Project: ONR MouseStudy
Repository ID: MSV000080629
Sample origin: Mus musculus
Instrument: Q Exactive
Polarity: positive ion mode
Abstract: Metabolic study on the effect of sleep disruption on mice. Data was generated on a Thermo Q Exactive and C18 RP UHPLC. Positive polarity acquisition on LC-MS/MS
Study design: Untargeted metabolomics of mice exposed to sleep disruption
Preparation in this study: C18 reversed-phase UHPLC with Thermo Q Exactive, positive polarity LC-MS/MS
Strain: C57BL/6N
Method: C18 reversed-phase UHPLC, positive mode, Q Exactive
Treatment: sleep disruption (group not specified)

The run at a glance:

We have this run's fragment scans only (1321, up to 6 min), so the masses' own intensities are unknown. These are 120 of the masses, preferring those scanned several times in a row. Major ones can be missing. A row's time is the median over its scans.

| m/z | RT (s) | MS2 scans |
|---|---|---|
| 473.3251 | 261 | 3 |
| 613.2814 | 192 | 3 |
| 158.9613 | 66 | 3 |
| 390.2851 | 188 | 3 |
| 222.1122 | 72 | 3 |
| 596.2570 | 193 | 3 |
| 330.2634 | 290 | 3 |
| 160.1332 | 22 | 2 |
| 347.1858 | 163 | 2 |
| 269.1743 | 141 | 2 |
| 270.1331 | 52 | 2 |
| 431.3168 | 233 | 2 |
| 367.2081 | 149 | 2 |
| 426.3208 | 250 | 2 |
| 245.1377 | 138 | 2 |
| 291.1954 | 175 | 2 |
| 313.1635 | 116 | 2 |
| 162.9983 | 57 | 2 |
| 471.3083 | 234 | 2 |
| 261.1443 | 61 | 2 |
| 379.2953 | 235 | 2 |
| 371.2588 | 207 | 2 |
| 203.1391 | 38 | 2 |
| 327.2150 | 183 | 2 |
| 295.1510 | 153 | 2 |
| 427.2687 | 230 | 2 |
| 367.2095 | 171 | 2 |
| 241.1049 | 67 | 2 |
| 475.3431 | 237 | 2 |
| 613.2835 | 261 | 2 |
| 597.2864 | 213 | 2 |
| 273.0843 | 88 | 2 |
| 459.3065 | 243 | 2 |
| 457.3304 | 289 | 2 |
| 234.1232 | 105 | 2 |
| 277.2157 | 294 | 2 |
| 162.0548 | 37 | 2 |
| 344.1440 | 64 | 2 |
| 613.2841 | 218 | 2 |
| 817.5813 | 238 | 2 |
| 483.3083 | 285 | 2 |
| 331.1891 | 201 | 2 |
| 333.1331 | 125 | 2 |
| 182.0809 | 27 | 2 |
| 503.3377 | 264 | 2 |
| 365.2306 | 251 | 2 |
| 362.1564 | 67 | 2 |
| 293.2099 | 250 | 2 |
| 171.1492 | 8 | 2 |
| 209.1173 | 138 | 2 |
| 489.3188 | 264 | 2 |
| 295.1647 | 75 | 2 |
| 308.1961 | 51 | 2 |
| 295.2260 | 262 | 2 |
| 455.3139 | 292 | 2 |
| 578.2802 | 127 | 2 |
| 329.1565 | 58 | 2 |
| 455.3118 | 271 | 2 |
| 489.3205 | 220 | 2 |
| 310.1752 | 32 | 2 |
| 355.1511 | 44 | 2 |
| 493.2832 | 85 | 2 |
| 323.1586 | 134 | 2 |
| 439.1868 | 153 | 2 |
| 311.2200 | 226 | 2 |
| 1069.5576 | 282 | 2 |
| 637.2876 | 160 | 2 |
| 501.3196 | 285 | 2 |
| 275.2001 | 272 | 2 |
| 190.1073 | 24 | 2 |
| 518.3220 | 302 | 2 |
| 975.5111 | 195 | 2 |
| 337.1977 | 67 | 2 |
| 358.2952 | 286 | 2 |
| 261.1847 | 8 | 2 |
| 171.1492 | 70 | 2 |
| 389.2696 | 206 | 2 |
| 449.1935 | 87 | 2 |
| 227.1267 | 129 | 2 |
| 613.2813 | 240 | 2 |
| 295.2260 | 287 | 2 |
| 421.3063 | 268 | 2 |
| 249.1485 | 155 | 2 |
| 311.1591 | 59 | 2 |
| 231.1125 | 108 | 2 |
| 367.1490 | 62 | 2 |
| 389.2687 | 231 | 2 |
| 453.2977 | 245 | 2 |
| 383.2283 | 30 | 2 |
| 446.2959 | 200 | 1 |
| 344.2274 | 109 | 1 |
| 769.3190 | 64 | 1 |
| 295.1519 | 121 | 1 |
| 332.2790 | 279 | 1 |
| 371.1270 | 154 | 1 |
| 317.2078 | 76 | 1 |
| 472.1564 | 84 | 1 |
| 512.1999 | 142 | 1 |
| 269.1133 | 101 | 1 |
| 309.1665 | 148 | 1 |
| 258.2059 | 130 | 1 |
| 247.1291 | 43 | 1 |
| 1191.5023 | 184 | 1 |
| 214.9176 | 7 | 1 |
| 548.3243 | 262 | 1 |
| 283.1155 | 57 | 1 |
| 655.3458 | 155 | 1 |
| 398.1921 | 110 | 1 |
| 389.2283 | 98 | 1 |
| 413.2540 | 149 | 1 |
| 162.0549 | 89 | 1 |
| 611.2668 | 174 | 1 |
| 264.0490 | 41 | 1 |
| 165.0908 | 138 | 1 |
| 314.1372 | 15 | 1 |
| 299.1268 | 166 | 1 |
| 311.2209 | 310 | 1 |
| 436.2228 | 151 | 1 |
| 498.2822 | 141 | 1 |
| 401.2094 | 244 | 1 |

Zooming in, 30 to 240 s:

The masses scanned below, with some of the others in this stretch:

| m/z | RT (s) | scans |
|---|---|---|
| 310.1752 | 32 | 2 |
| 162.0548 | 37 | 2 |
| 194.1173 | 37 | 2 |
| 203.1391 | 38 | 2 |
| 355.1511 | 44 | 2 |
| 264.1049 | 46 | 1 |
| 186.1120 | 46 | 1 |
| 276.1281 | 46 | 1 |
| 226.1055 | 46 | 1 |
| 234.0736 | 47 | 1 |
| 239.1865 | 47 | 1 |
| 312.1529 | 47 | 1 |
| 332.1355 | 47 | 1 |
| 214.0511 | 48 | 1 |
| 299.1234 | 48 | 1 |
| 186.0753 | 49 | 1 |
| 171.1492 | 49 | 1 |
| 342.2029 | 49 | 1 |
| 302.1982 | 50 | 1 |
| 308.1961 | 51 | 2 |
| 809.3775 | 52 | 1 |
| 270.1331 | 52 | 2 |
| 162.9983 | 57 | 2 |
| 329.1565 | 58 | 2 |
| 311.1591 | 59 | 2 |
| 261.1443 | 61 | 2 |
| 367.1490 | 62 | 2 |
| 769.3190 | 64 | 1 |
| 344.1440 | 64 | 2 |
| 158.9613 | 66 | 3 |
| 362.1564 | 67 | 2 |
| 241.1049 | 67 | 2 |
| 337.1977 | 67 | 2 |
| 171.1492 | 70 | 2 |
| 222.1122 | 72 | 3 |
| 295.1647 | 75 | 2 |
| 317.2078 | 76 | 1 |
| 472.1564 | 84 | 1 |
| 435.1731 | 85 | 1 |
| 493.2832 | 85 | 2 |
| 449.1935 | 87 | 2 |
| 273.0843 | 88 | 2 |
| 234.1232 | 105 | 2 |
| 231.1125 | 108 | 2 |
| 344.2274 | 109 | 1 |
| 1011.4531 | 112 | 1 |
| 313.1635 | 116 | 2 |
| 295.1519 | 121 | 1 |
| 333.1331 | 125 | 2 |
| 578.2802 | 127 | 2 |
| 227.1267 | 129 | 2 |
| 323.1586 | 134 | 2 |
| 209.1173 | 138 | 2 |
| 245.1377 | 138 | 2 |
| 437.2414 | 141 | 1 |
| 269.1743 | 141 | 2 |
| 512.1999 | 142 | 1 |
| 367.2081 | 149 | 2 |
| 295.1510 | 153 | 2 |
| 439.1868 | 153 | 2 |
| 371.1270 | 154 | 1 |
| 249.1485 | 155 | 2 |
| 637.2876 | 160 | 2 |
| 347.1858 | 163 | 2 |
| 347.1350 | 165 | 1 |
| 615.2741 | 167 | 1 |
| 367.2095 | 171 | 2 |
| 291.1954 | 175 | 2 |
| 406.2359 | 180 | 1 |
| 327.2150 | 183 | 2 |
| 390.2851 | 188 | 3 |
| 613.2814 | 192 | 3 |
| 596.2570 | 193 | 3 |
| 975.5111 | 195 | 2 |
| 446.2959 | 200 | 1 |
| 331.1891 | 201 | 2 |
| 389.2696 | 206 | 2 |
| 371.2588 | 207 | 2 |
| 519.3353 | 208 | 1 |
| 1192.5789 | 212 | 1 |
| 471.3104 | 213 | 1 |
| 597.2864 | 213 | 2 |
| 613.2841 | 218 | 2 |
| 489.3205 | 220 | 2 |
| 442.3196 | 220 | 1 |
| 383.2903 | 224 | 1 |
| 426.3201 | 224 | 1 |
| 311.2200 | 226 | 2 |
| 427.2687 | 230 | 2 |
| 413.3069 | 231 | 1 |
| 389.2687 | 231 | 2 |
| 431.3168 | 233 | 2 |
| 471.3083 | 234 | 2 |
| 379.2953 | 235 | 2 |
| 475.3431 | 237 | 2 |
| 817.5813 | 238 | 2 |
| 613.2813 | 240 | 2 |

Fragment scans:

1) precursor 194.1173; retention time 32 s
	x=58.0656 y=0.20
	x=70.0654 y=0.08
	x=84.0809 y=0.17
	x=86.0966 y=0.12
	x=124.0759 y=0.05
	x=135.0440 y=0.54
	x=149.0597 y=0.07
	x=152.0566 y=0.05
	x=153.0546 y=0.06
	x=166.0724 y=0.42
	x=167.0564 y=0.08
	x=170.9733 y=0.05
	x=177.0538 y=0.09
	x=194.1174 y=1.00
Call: C11H16NO2+; most likely C11H15NO2 as [M+H]+. No structure assigned.
Assigned peaks:
58.0656: C3H8N+ loss of C8H8O2
70.0654: C4H8N+ loss of C7H8O2
84.0809: C5H10N+ loss of C6H6O2
86.0966: C5H12N+ loss of C6H4O2
124.0759: C7H10NO+ loss of C4H6O
135.0440: C8H7O2+ loss of C3H9N
149.0597: C9H9O2+ loss of C2H7N
194.1174: C11H16NO2+ (precursor)

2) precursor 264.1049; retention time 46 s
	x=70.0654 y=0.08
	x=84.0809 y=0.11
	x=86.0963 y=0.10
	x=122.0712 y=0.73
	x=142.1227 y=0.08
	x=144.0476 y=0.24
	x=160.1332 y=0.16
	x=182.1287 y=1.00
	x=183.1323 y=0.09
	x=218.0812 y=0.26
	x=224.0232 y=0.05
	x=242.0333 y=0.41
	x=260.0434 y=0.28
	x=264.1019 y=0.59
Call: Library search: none. No formula scored well. By mass alone: 86.0963 C5H12N+, 84.0809 C5H10N+, 70.0654 C4H8N+.

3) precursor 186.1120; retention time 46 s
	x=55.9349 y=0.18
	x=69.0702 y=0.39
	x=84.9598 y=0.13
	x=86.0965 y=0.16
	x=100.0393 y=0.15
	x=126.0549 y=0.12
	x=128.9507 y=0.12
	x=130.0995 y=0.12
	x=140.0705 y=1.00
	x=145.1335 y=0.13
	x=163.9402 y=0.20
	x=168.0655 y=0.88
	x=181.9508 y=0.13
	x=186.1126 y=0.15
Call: Ion formula probably C9H16NO3+.

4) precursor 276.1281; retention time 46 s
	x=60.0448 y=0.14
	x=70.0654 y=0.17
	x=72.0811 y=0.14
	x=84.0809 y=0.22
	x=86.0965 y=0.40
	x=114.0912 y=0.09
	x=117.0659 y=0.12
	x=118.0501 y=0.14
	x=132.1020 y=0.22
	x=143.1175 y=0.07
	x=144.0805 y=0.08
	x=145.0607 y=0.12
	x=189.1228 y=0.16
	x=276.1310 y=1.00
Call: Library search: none. No formula scored well. By mass alone: 118.0501 C4H8NO3+, 86.0965 C5H12N+, 84.0809 C5H10N+, 72.0811 C4H10N+, 70.0654 C4H8N+, 60.0448 C2H6NO+. Commonly read as 86.0965 (leucine or isoleucine immonium), 84.0809 (lysine or pipecolate immonium), 70.0654 (proline immonium), though other structures fit.

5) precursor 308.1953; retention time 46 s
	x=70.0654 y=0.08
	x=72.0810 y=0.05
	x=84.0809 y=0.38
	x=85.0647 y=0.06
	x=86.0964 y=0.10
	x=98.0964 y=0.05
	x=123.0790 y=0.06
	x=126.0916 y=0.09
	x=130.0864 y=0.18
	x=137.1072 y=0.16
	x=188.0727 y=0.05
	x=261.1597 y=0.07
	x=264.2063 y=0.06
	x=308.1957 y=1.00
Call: Ion formula probably C16H26N3O3+. A better scan would help confirm this.
Assigned peaks:
70.0654: C4H8N+
72.0810: C4H10N+
84.0809: C5H10N+
85.0647: C5H9O+
86.0964: C5H12N+
98.0964: C6H12N+
123.0790: C6H9N3+•
126.0916: C7H12NO+ loss of C9H14N2O2
130.0864: C6H12NO2+ loss of C10H14N2O
137.1072: C8H13N2+ loss of C8H13NO3
261.1597: C15H21N2O2+ loss of CH5NO
264.2063: C15H26N3O+ loss of CO2
308.1957: C16H26N3O3+ (precursor)

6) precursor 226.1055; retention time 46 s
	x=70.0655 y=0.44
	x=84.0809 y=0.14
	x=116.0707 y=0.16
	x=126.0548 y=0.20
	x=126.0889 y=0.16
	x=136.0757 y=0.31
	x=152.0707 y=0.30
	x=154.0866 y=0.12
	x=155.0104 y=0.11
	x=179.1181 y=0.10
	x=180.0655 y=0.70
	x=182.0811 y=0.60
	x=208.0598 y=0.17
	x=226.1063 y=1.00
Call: The ion is C11H16NO4+. A better scan would help confirm this.
Assigned peaks:
70.0655: C4H8N+ loss of C7H8O4
84.0809: C5H10N+ loss of C6H6O4
116.0707: C5H10NO2+ loss of C6H6O2
126.0548: C6H8NO2+ loss of C5H8O2
136.0757: C8H10NO+ loss of C3H6O3
152.0707: C8H10NO2+ loss of C3H6O2
154.0866: C8H12NO2+ loss of C3H4O2
180.0655: C9H10NO3+ loss of C2H6O
182.0811: C9H12NO3+ loss of C2H4O
226.1063: C11H16NO4+ (precursor)

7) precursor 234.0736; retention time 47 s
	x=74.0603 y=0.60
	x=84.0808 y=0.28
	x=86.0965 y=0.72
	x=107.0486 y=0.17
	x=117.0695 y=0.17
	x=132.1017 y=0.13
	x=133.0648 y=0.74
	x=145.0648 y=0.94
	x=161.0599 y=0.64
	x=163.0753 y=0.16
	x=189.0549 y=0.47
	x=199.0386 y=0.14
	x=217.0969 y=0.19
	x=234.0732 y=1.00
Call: C10H13NNaO4+; most likely C10H13NO4 as [M+Na]+. No structure assigned. This ion alone may not settle the call.
Assigned peaks:
74.0603: C3H8NO+ loss of C7H5NaO3
84.0808: C5H10N+ loss of C5H3NaO4
107.0486: C7H7O+ loss of C3H6NNaO3
117.0695: C9H9+ loss of CH4NNaO4
133.0648: C9H9O+ loss of CH4NNaO3
145.0648: C10H9O+
161.0599: C10H9O2+
163.0753: C10H11O2+ loss of H2NNaO2
234.0732: C10H13NNaO4+ (precursor)

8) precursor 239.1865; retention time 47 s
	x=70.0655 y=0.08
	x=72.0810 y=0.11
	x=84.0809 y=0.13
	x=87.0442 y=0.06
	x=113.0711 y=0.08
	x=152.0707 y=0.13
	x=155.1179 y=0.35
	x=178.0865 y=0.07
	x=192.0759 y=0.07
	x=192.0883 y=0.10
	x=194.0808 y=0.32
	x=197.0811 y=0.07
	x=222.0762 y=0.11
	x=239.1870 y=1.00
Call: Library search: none. No formula scored well. By mass alone: 113.0711 C5H9N2O+, 84.0809 C5H10N+, 72.0810 C4H10N+, 70.0655 C4H8N+. Commonly read as 84.0809 (lysine or pipecolate immonium), 70.0655 (proline immonium), though other structures fit.

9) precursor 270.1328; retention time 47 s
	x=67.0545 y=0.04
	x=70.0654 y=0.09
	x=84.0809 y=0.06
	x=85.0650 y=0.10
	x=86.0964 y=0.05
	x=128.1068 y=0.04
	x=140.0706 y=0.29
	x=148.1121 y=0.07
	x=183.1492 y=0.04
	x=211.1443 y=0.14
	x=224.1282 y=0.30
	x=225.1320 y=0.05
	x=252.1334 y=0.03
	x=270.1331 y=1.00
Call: Ion formula probably C13H20NO5+. This ion alone may not settle the call.
Assigned peaks:
67.0545: C5H7+
70.0654: C4H8N+
84.0809: C5H10N+ loss of C8H10O5
85.0650: C5H9O+ loss of C8H11NO4
86.0964: C5H12N+ loss of C8H8O5
128.1068: C7H14NO+ loss of C6H6O4
140.0706: C7H10NO2+ loss of C6H10O3
148.1121: C10H14N+ loss of C3H6O5
224.1282: C12H18NO3+ loss of CH2O2
270.1331: C13H20NO5+ (precursor)

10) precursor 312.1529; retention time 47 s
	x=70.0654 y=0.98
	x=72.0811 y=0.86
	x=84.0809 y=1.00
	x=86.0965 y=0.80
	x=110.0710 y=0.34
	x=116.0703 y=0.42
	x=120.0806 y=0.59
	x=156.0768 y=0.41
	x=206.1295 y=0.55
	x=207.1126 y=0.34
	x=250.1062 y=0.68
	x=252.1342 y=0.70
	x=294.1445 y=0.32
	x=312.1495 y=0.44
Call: C12H23N3NaO5+; most likely C12H23N3O5 as [M+Na]+. No structure assigned. This ion alone may not settle the call.
Assigned peaks:
70.0654: C4H8N+
72.0811: C4H10N+
84.0809: C5H10N+
86.0965: C5H12N+
110.0710: C5H8N3+
116.0703: C5H10NO2+ loss of C7H13N2NaO3
120.0806: C8H10N+
156.0768: C6H10N3O2+ loss of C6H13NaO3
206.1295: C11H16N3O+
207.1126: C11H15N2O2+
250.1062: C11H17NNaO4+ loss of CH6N2O
252.1342: C12H18N3O3+
312.1495: C12H23N3NaO5+ (precursor)

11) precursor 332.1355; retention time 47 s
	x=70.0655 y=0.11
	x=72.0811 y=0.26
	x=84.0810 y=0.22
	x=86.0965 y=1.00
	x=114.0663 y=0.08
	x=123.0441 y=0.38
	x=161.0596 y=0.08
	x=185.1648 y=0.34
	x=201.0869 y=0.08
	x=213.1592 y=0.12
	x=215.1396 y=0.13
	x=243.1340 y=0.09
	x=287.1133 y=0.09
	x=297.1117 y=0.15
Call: Ion formula probably C14H22NO8+. A better scan would help confirm this.
Assigned peaks:
123.0441: C7H7O2+
161.0596: C10H9O2+
287.1133: C13H19O7+ loss of CH3NO

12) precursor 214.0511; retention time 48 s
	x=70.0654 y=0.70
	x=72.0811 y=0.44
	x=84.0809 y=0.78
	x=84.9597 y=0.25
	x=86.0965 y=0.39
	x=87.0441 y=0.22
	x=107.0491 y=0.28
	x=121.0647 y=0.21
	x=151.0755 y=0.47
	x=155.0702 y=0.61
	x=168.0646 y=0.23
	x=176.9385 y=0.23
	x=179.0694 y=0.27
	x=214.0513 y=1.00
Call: Tentatively 3-(2-acetamidoethylsulfanyl)propanoic acid, CC(=O)NCCSCCC(=O)O (C7H13NO3S, [M+Na]+). Class: Carboxylic acids and derivatives. This ion alone may not settle the call.
Assigned peaks:
70.0654: C4H8N+ loss of C3H5NaO3S
72.0811: C4H10N+ loss of C3H3NaO3S
84.0809: C5H10N+ loss of C2H3NaO3S
86.0965: C5H12N+ loss of C2HNaO3S
87.0441: C4H7O2+ loss of C3H6NNaOS
107.0491: C7H7O+
214.0513: C7H13NNaO3S+ (precursor)

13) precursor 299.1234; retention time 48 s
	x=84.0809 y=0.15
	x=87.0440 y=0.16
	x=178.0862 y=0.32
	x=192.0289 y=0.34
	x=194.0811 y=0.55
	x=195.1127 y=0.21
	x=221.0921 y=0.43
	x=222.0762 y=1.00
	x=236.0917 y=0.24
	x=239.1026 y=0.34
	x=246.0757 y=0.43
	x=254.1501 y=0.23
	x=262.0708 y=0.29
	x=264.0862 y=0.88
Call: The ion is C13H19N2O6+. A better scan would help confirm this.
Assigned peaks:
84.0809: C5H10N+
87.0440: C4H7O2+
178.0862: C10H12NO2+ loss of C3H7NO4
194.0811: C10H12NO3+ loss of C3H7NO3
195.1127: C10H15N2O2+ loss of C3H4O4
221.0921: C11H13N2O3+ loss of C2H6O3
222.0762: C11H12NO4+ loss of C2H7NO2
236.0917: C12H14NO4+ loss of CH5NO2
239.1026: C11H15N2O4+ loss of C2H4O2
246.0757: C13H12NO4+ loss of 2 H2O + NH3
264.0862: C13H14NO5+ loss of H2O + NH3

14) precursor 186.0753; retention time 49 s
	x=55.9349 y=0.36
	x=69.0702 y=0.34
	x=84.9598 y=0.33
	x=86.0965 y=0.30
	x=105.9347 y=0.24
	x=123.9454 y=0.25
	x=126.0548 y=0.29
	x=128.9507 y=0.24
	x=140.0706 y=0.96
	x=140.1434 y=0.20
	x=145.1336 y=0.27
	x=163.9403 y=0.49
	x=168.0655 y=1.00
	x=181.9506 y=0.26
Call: C8H12NO4+; most likely C8H11NO4 as [M+H]+. No structure assigned.

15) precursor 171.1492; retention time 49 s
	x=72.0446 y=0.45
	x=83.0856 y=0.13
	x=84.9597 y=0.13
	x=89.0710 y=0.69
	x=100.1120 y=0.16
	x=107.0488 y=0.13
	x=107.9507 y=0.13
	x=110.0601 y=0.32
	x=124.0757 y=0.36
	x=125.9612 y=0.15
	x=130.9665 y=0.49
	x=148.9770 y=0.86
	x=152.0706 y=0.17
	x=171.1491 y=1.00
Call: C9H19N2O+; most likely C9H18N2O as [M+H]+. No structure assigned. Some main peaks are unassigned, so the spectrum may be mixed.

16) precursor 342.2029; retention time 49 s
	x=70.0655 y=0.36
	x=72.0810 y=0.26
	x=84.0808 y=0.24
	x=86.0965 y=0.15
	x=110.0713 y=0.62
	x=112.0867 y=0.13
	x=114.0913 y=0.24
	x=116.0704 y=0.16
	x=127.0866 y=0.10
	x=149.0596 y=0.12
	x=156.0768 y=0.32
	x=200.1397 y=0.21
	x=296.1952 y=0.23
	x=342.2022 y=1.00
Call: C16H28N3O5+; most likely C16H27N3O5 as [M+H]+. No structure assigned. A better scan would help confirm this.
Assigned peaks:
70.0655: C4H8N+
72.0810: C4H10N+
84.0808: C5H10N+
86.0965: C5H12N+
110.0713: C5H8N3+
112.0867: C5H10N3+
114.0913: C6H12NO+
116.0704: C5H10NO2+
127.0866: C6H11N2O+
149.0596: C9H9O2+ loss of C7H19N3O3
156.0768: C6H10N3O2+ loss of C10H18O3
200.1397: C9H18N3O2+ loss of C7H10O3
296.1952: C15H26N3O3+ loss of CH2O2
342.2022: C16H28N3O5+ (precursor)
Structure candidates for C16H27N3O5 [M+H]+, most likely first:
CCC(C)C(NC(=O)C1CC(O)CN1C(=O)C1CCCN1)C(=O)O (in silico), p=0.06
CC(C)CC(NC(=O)C1CC(O)CN1C(=O)C1CCCN1)C(=O)O (in silico), p=0.04
something else, p=0.90

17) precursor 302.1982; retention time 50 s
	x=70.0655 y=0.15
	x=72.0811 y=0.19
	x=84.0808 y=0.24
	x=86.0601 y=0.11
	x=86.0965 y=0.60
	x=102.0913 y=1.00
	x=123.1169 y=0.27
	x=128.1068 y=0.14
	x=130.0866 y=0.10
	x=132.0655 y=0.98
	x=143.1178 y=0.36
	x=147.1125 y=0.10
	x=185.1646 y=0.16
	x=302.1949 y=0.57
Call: Ion formula probably C15H28NO5+. A better scan would help confirm this.
Assigned peaks:
70.0655: C4H8N+
72.0811: C4H10N+
84.0808: C5H10N+
86.0601: C4H8NO+
86.0965: C5H12N+
102.0913: C5H12NO+
123.1169: C9H15+ loss of C6H13NO5
128.1068: C7H14NO+ loss of C8H14O4
130.0866: C6H12NO2+ loss of C9H16O3
132.0655: C5H10NO3+ loss of C10H18O2
302.1949: C15H28NO5+ (precursor)
Structure candidates for C15H27NO5 [M+H]+, most likely first:
CC1(C)CC(OC(=O)CCC(=O)O)CC(C)(C)N1CCO, p=0.40
CC1(C)CC(O)CC(C)(C)N1CCOC(=O)CCC(=O)O, p=0.03
something else, p=0.57

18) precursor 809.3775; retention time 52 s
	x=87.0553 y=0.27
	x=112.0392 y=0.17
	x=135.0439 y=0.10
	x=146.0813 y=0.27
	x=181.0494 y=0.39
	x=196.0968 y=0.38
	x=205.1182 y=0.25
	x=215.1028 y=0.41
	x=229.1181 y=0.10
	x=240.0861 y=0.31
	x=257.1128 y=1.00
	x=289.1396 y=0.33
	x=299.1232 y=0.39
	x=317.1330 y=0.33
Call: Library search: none. No formula scored well. By mass alone: 146.0813 C6H12NO3+, 112.0392 C5H6NO2+, 87.0553 C3H7N2O+.

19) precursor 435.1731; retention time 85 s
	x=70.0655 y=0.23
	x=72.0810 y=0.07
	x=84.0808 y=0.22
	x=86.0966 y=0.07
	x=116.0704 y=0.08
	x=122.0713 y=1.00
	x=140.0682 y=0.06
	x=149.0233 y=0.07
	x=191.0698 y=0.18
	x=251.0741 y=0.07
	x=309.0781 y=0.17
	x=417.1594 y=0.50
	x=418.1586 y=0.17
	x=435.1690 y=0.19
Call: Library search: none. Formula candidates: C16H27N4O10+, score 0.16. By mass alone: 116.0704 C5H10NO2+, 86.0966 C5H12N+, 84.0808 C5H10N+, 72.0810 C4H10N+, 70.0655 C4H8N+. Commonly read as 84.0808 (lysine or pipecolate immonium), 70.0655 (proline immonium), though other structures fit.

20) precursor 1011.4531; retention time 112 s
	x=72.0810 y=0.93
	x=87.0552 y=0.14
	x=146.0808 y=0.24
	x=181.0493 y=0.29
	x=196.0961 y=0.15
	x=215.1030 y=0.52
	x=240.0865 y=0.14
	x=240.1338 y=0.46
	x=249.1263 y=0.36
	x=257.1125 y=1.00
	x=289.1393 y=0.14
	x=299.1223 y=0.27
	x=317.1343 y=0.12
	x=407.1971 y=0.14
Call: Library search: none. No formula scored well. By mass alone: 146.0808 C6H12NO3+, 87.0552 C3H7N2O+, 72.0810 C4H10N+.

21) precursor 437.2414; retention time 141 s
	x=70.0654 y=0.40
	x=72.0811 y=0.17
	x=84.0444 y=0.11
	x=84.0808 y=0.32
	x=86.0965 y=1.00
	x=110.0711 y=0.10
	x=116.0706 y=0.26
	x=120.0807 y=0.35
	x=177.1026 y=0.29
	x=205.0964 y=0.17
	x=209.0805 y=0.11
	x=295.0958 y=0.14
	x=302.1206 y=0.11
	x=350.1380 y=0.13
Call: Ion formula probably C21H33N4O6+. A better scan would help confirm this.
Assigned peaks:
70.0654: C4H8N+
72.0811: C4H10N+
84.0444: C4H6NO+
84.0808: C5H10N+
86.0965: C5H12N+
110.0711: C5H8N3+
116.0706: C5H10NO2+
120.0807: C8H10N+
177.1026: C10H13N2O+
205.0964: C11H13N2O2+
209.0805: C11H13O4+
302.1206: C11H18N4O6+•

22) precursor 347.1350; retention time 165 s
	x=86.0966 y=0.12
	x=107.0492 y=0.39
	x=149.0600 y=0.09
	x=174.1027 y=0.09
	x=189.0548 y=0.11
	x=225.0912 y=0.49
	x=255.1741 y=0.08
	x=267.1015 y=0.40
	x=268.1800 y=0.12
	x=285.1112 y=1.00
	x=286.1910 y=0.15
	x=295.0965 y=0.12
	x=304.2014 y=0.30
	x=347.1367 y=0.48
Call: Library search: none. Formula candidates: C16H19N4O5+, score 0.16. By mass alone: 86.0966 C5H12N+.

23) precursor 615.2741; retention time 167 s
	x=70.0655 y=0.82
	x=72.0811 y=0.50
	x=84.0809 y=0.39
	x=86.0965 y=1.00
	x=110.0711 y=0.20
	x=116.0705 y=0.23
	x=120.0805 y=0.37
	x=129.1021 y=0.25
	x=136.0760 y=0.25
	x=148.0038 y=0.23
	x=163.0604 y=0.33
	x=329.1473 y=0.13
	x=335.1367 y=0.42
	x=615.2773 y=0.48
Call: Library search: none. No formula scored well. By mass alone: 120.0805 C8H10N+, 116.0705 C5H10NO2+, 86.0965 C5H12N+, 84.0809 C5H10N+, 72.0811 C4H10N+, 70.0655 C4H8N+. Commonly read as 120.0805 (phenylalanine immonium), 86.0965 (leucine or isoleucine immonium), 84.0809 (lysine or pipecolate immonium), though other structures fit.

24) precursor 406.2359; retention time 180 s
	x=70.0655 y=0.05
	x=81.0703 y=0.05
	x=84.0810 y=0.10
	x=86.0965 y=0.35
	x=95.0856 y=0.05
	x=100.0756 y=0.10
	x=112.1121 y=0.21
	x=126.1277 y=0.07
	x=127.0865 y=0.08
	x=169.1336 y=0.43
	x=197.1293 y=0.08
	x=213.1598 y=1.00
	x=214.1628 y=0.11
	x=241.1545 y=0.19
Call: C21H32N3O5+; most likely C21H31N3O5 as [M+H]+. No structure assigned.
Assigned peaks:
70.0655: C4H8N+
81.0703: C6H9+
84.0810: C5H10N+
86.0965: C5H12N+
95.0856: C7H11+
100.0756: C5H10NO+
112.1121: C7H14N+
126.1277: C8H16N+
127.0865: C6H11N2O+
169.1336: C9H17N2O+
197.1293: C10H17N2O2+
213.1598: C11H21N2O2+ loss of C10H11NO3
241.1545: C12H21N2O3+ loss of C9H11NO2

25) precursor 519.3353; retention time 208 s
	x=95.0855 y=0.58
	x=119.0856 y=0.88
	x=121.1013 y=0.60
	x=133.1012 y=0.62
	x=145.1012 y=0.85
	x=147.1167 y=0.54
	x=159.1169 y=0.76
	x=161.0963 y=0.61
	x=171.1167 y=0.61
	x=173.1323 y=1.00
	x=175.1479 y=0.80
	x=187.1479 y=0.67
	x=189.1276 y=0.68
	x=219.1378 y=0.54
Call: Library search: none. No formula scored well. By mass alone: 173.1323 C13H17+, 171.1167 C13H15+, 159.1169 C12H15+, 147.1167 C11H15+, 145.1012 C11H13+, 119.0856 C9H11+, 95.0855 C7H11+.

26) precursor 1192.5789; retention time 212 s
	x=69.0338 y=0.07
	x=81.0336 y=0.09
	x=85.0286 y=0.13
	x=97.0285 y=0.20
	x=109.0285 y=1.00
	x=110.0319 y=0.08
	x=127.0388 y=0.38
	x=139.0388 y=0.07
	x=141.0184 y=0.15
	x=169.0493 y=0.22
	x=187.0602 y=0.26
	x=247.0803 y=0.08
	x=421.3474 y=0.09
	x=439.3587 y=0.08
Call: Ion formula probably C57H91O26+. The selected precursor is its M+1 isotope peak.

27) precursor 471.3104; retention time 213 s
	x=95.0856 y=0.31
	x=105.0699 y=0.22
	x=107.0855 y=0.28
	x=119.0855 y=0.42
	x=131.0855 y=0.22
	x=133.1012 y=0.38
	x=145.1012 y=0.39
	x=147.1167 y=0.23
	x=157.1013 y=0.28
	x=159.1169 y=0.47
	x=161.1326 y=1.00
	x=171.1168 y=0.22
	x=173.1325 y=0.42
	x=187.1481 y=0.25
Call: C29H43O5+; most likely C29H42O5 as [M+H]+. No structure assigned.
Assigned peaks:
95.0856: C7H11+
105.0699: C8H9+
107.0855: C8H11+
119.0855: C9H11+
131.0855: C10H11+
145.1012: C11H13+
147.1167: C11H15+
157.1013: C12H13+
159.1169: C12H15+
161.1326: C12H17+
171.1168: C13H15+
173.1325: C13H17+
187.1481: C14H19+

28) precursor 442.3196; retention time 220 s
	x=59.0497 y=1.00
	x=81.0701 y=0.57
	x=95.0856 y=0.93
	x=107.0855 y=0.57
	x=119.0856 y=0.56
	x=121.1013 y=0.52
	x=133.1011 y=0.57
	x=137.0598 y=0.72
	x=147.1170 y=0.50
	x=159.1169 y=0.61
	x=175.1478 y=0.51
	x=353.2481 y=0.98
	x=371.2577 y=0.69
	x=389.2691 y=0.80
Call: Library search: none. No formula scored well. By mass alone: 159.1169 C12H15+, 147.1170 C11H15+, 119.0856 C9H11+, 107.0855 C8H11+, 95.0856 C7H11+, 81.0701 C6H9+, 59.0497 C3H7O+.

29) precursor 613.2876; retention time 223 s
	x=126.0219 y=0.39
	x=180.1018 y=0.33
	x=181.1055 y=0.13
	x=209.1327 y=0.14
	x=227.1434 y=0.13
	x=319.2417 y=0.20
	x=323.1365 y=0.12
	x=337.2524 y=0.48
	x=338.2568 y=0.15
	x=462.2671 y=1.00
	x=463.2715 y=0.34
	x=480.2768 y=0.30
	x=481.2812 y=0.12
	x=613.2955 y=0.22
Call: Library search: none. No formula scored well.

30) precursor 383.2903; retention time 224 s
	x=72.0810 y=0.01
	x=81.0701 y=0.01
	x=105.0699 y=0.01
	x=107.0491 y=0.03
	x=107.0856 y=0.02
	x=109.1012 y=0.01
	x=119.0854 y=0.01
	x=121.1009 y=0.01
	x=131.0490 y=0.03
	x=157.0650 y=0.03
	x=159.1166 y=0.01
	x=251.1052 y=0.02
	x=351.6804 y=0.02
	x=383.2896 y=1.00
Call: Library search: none. No formula scored well. By mass alone: 159.1166 C12H15+, 119.0854 C9H11+, 109.1012 C8H13+, 107.0856 C8H11+, 105.0699 C8H9+, 81.0701 C6H9+, 72.0810 C4H10N+.

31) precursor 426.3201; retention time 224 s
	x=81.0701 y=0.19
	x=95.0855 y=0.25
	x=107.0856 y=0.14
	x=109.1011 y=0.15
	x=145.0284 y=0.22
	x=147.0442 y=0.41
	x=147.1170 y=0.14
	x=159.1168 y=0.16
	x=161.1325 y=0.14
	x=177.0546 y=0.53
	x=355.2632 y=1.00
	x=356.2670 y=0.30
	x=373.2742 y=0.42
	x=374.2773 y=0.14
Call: Likely cholic acid, CC(CCC(=O)O)C1CCC2C3C(O)CC4CC(O)CCC4(C)C3CC(O)C12C or a close isomer (C24H40O5, [M+NH4]+). Class: Steroids and steroid derivatives.
Assigned peaks:
81.0701: C6H9+
95.0855: C7H11+
107.0856: C8H11+
109.1011: C8H13+
145.0284: C9H5O2+
147.0442: C9H7O2+
147.1170: C11H15+
159.1168: C12H15+
161.1325: C12H17+
177.0546: C10H9O3+
355.2632: C24H35O2+
373.2742: C24H37O3+ loss of 2 H2O + NH3
Structure candidates for C24H40O5 [M+NH4]+, most likely first:
cholic acid, CC(CCC(=O)O)C1CCC2C3C(O)CC4CC(O)CCC4(C)C3CC(O)C12C, p=0.11
3a,4b,12a-Trihydroxy-5b-cholanoic acid, CC(CCC(=O)O)C1CCC2C3CCC4C(O)C(O)CCC4(C)C3CC(O)C12C, p=0.07
1,3,12-Trihydroxycholan-24-oic acid, CC(CCC(=O)O)C1CCC2C3CCC4CC(O)CC(O)C4(C)C3CC(O)C12C, p=0.05
3beta,5alpha,6beta-Trihydroxycholan-24-oic Acid, CC(CCC(=O)O)C1CCC2C3CC(O)C4(O)CC(O)CCC4(C)C3CCC12C, p=0.04
avicholic acid, CC(CCC(=O)O)C1C(O)CC2C3C(O)CC4CC(O)CCC4(C)C3CCC21C, p=0.04
something else, p=0.69

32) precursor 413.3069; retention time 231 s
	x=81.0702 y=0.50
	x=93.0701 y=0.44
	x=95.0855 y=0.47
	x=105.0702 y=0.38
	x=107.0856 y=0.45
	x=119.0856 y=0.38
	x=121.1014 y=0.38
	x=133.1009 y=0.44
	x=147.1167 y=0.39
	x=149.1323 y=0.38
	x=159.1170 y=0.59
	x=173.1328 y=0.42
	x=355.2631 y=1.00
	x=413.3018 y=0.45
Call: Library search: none. No formula scored well. By mass alone: 173.1328 C13H17+, 159.1170 C12H15+, 149.1323 C11H17+, 147.1167 C11H15+, 119.0856 C9H11+, 107.0856 C8H11+, 105.0702 C8H9+, 95.0855 C7H11+, 93.0701 C7H9+, 81.0702 C6H9+.

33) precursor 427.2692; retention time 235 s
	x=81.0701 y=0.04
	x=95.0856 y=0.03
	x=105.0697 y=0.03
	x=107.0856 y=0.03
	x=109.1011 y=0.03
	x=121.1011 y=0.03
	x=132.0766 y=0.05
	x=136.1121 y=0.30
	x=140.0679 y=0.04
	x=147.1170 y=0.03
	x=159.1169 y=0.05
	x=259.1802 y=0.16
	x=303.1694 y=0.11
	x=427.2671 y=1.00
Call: Ion formula probably C23H39O7+. This ion alone may not settle the call.

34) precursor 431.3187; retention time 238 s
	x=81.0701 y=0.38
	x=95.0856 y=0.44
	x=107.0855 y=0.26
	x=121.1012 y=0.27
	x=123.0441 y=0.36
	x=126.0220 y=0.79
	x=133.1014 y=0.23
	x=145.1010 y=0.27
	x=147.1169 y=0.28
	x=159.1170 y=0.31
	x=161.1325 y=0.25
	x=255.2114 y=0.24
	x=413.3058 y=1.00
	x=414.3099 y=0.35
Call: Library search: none. No formula scored well. By mass alone: 161.1325 C12H17+, 159.1170 C12H15+, 147.1169 C11H15+, 145.1010 C11H13+, 107.0855 C8H11+, 95.0856 C7H11+, 81.0701 C6H9+.

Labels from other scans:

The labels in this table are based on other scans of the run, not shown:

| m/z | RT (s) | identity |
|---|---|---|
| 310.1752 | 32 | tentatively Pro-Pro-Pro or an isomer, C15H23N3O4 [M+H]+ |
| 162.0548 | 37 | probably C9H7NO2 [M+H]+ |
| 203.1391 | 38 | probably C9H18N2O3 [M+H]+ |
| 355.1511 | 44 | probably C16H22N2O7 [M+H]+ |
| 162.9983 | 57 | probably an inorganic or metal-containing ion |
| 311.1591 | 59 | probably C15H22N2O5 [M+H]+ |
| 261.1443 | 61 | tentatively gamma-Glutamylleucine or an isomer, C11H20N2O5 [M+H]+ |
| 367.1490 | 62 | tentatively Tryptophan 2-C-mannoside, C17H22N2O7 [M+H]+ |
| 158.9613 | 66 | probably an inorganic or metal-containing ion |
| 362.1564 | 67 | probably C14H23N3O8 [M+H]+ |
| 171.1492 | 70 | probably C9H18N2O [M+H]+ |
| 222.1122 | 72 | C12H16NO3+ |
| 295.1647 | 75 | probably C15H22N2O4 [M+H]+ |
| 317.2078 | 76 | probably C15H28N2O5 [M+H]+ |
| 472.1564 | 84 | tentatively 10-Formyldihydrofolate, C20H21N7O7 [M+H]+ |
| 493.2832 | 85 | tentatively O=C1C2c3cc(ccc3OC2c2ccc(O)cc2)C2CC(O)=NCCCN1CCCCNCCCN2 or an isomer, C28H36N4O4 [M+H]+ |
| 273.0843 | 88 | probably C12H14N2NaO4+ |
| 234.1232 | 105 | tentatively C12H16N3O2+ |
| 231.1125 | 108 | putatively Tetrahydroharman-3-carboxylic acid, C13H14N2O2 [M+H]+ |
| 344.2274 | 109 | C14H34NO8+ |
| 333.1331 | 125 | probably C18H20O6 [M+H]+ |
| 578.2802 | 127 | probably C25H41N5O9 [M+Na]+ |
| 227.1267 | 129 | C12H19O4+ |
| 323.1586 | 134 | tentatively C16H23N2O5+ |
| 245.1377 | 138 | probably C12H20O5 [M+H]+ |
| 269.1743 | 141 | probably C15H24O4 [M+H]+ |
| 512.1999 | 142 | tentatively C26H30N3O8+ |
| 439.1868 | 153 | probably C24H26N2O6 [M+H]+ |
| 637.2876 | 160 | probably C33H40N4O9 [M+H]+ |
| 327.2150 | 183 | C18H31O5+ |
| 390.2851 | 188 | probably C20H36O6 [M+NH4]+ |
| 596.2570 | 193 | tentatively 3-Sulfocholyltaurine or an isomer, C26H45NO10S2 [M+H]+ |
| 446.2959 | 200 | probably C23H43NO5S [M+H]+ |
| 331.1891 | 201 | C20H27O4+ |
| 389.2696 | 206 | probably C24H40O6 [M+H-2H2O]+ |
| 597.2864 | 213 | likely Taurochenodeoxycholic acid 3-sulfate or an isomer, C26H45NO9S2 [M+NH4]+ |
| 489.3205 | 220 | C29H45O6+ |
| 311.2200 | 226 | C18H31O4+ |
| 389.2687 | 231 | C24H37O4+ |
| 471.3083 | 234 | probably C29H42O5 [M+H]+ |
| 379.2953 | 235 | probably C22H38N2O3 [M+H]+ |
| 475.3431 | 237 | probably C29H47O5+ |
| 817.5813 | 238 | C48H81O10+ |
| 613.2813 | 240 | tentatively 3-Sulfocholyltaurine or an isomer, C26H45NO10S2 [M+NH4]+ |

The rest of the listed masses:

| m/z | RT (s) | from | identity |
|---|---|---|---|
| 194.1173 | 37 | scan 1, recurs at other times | probably C11H15NO2 [M+H]+ (perhaps background, or a peak's tail) |
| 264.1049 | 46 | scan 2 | unlabelled |
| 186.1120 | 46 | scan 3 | tentatively C9H16NO3+ |
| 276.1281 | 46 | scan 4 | unlabelled |
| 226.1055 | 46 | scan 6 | probably C11H16NO4+ |
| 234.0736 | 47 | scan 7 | probably C10H13NO4 [M+Na]+ |
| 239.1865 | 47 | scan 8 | unlabelled |
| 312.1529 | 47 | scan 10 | probably C12H23N3O5 [M+Na]+ |
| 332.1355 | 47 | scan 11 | tentatively C14H22NO8+ |
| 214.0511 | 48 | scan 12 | tentatively 3-(2-acetamidoethylsulfanyl)propanoic acid, C7H13NO3S [M+Na]+ |
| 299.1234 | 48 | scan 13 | probably C13H19N2O6+ |
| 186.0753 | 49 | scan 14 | probably C8H11NO4 [M+H]+ |
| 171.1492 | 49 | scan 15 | probably C9H18N2O [M+H]+ (the spectrum may be mixed) |
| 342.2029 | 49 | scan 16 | probably C16H27N3O5 [M+H]+ |
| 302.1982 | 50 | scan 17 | tentatively C15H28NO5+ |
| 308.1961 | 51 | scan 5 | tentatively C16H26N3O3+ |
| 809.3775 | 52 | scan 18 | unlabelled |
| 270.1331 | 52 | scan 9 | tentatively C13H20NO5+ |
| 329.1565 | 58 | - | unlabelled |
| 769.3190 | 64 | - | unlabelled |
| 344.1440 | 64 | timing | probably [M+H-H2O]+ of the molecule that gives 362.1564 (C14H23N3O8) |
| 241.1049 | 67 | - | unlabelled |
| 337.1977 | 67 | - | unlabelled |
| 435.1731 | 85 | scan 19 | unlabelled |
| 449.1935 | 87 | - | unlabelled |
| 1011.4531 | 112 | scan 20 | unlabelled |
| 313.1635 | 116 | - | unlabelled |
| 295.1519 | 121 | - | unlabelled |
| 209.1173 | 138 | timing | probably [M+H-2H2O]+ of the molecule that gives 245.1377 (C12H20O5) |
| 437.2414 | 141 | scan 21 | tentatively C21H33N4O6+ |
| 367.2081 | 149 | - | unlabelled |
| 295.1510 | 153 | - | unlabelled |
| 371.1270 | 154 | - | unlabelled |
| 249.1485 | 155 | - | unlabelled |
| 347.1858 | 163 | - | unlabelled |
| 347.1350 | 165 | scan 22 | unlabelled |
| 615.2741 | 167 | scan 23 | unlabelled |
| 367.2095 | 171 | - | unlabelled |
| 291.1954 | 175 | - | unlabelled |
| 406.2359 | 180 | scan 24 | probably C21H31N3O5 [M+H]+ |
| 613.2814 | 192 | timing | probably [M+NH4]+ of the molecule that gives 596.2570 (tentatively 3-Sulfocholyltaurine or an isomer) |
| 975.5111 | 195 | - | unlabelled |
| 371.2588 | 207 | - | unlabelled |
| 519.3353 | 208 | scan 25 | unlabelled |
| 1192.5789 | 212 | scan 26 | perhaps an isotope peak of C57H91O26+ |
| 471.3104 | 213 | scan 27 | probably C29H42O5 [M+H]+ |
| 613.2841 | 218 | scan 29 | unlabelled |
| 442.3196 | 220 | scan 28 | unlabelled |
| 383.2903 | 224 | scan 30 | unlabelled |
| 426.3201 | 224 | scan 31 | likely cholic acid or an isomer, C24H40O5 [M+NH4]+ |
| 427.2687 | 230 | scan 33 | tentatively C23H39O7+ |
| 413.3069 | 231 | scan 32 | unlabelled |
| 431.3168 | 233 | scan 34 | unlabelled |

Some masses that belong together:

- At 67 s, 2 masses probably come from one molecule, C14H23N3O8: 362.1564 [M+H]+ and 344.1440 [M+H-H2O]+.
- At 138 s, 2 masses probably come from one molecule, C12H20O5: 245.1377 [M+H]+ and 209.1173 [M+H-2H2O]+.
- At 193 s, 2 masses probably come from one molecule, tentatively 3-Sulfocholyltaurine or an isomer (C26H45NO10S2): 596.2570 [M+H]+ and 613.2814 [M+NH4]+.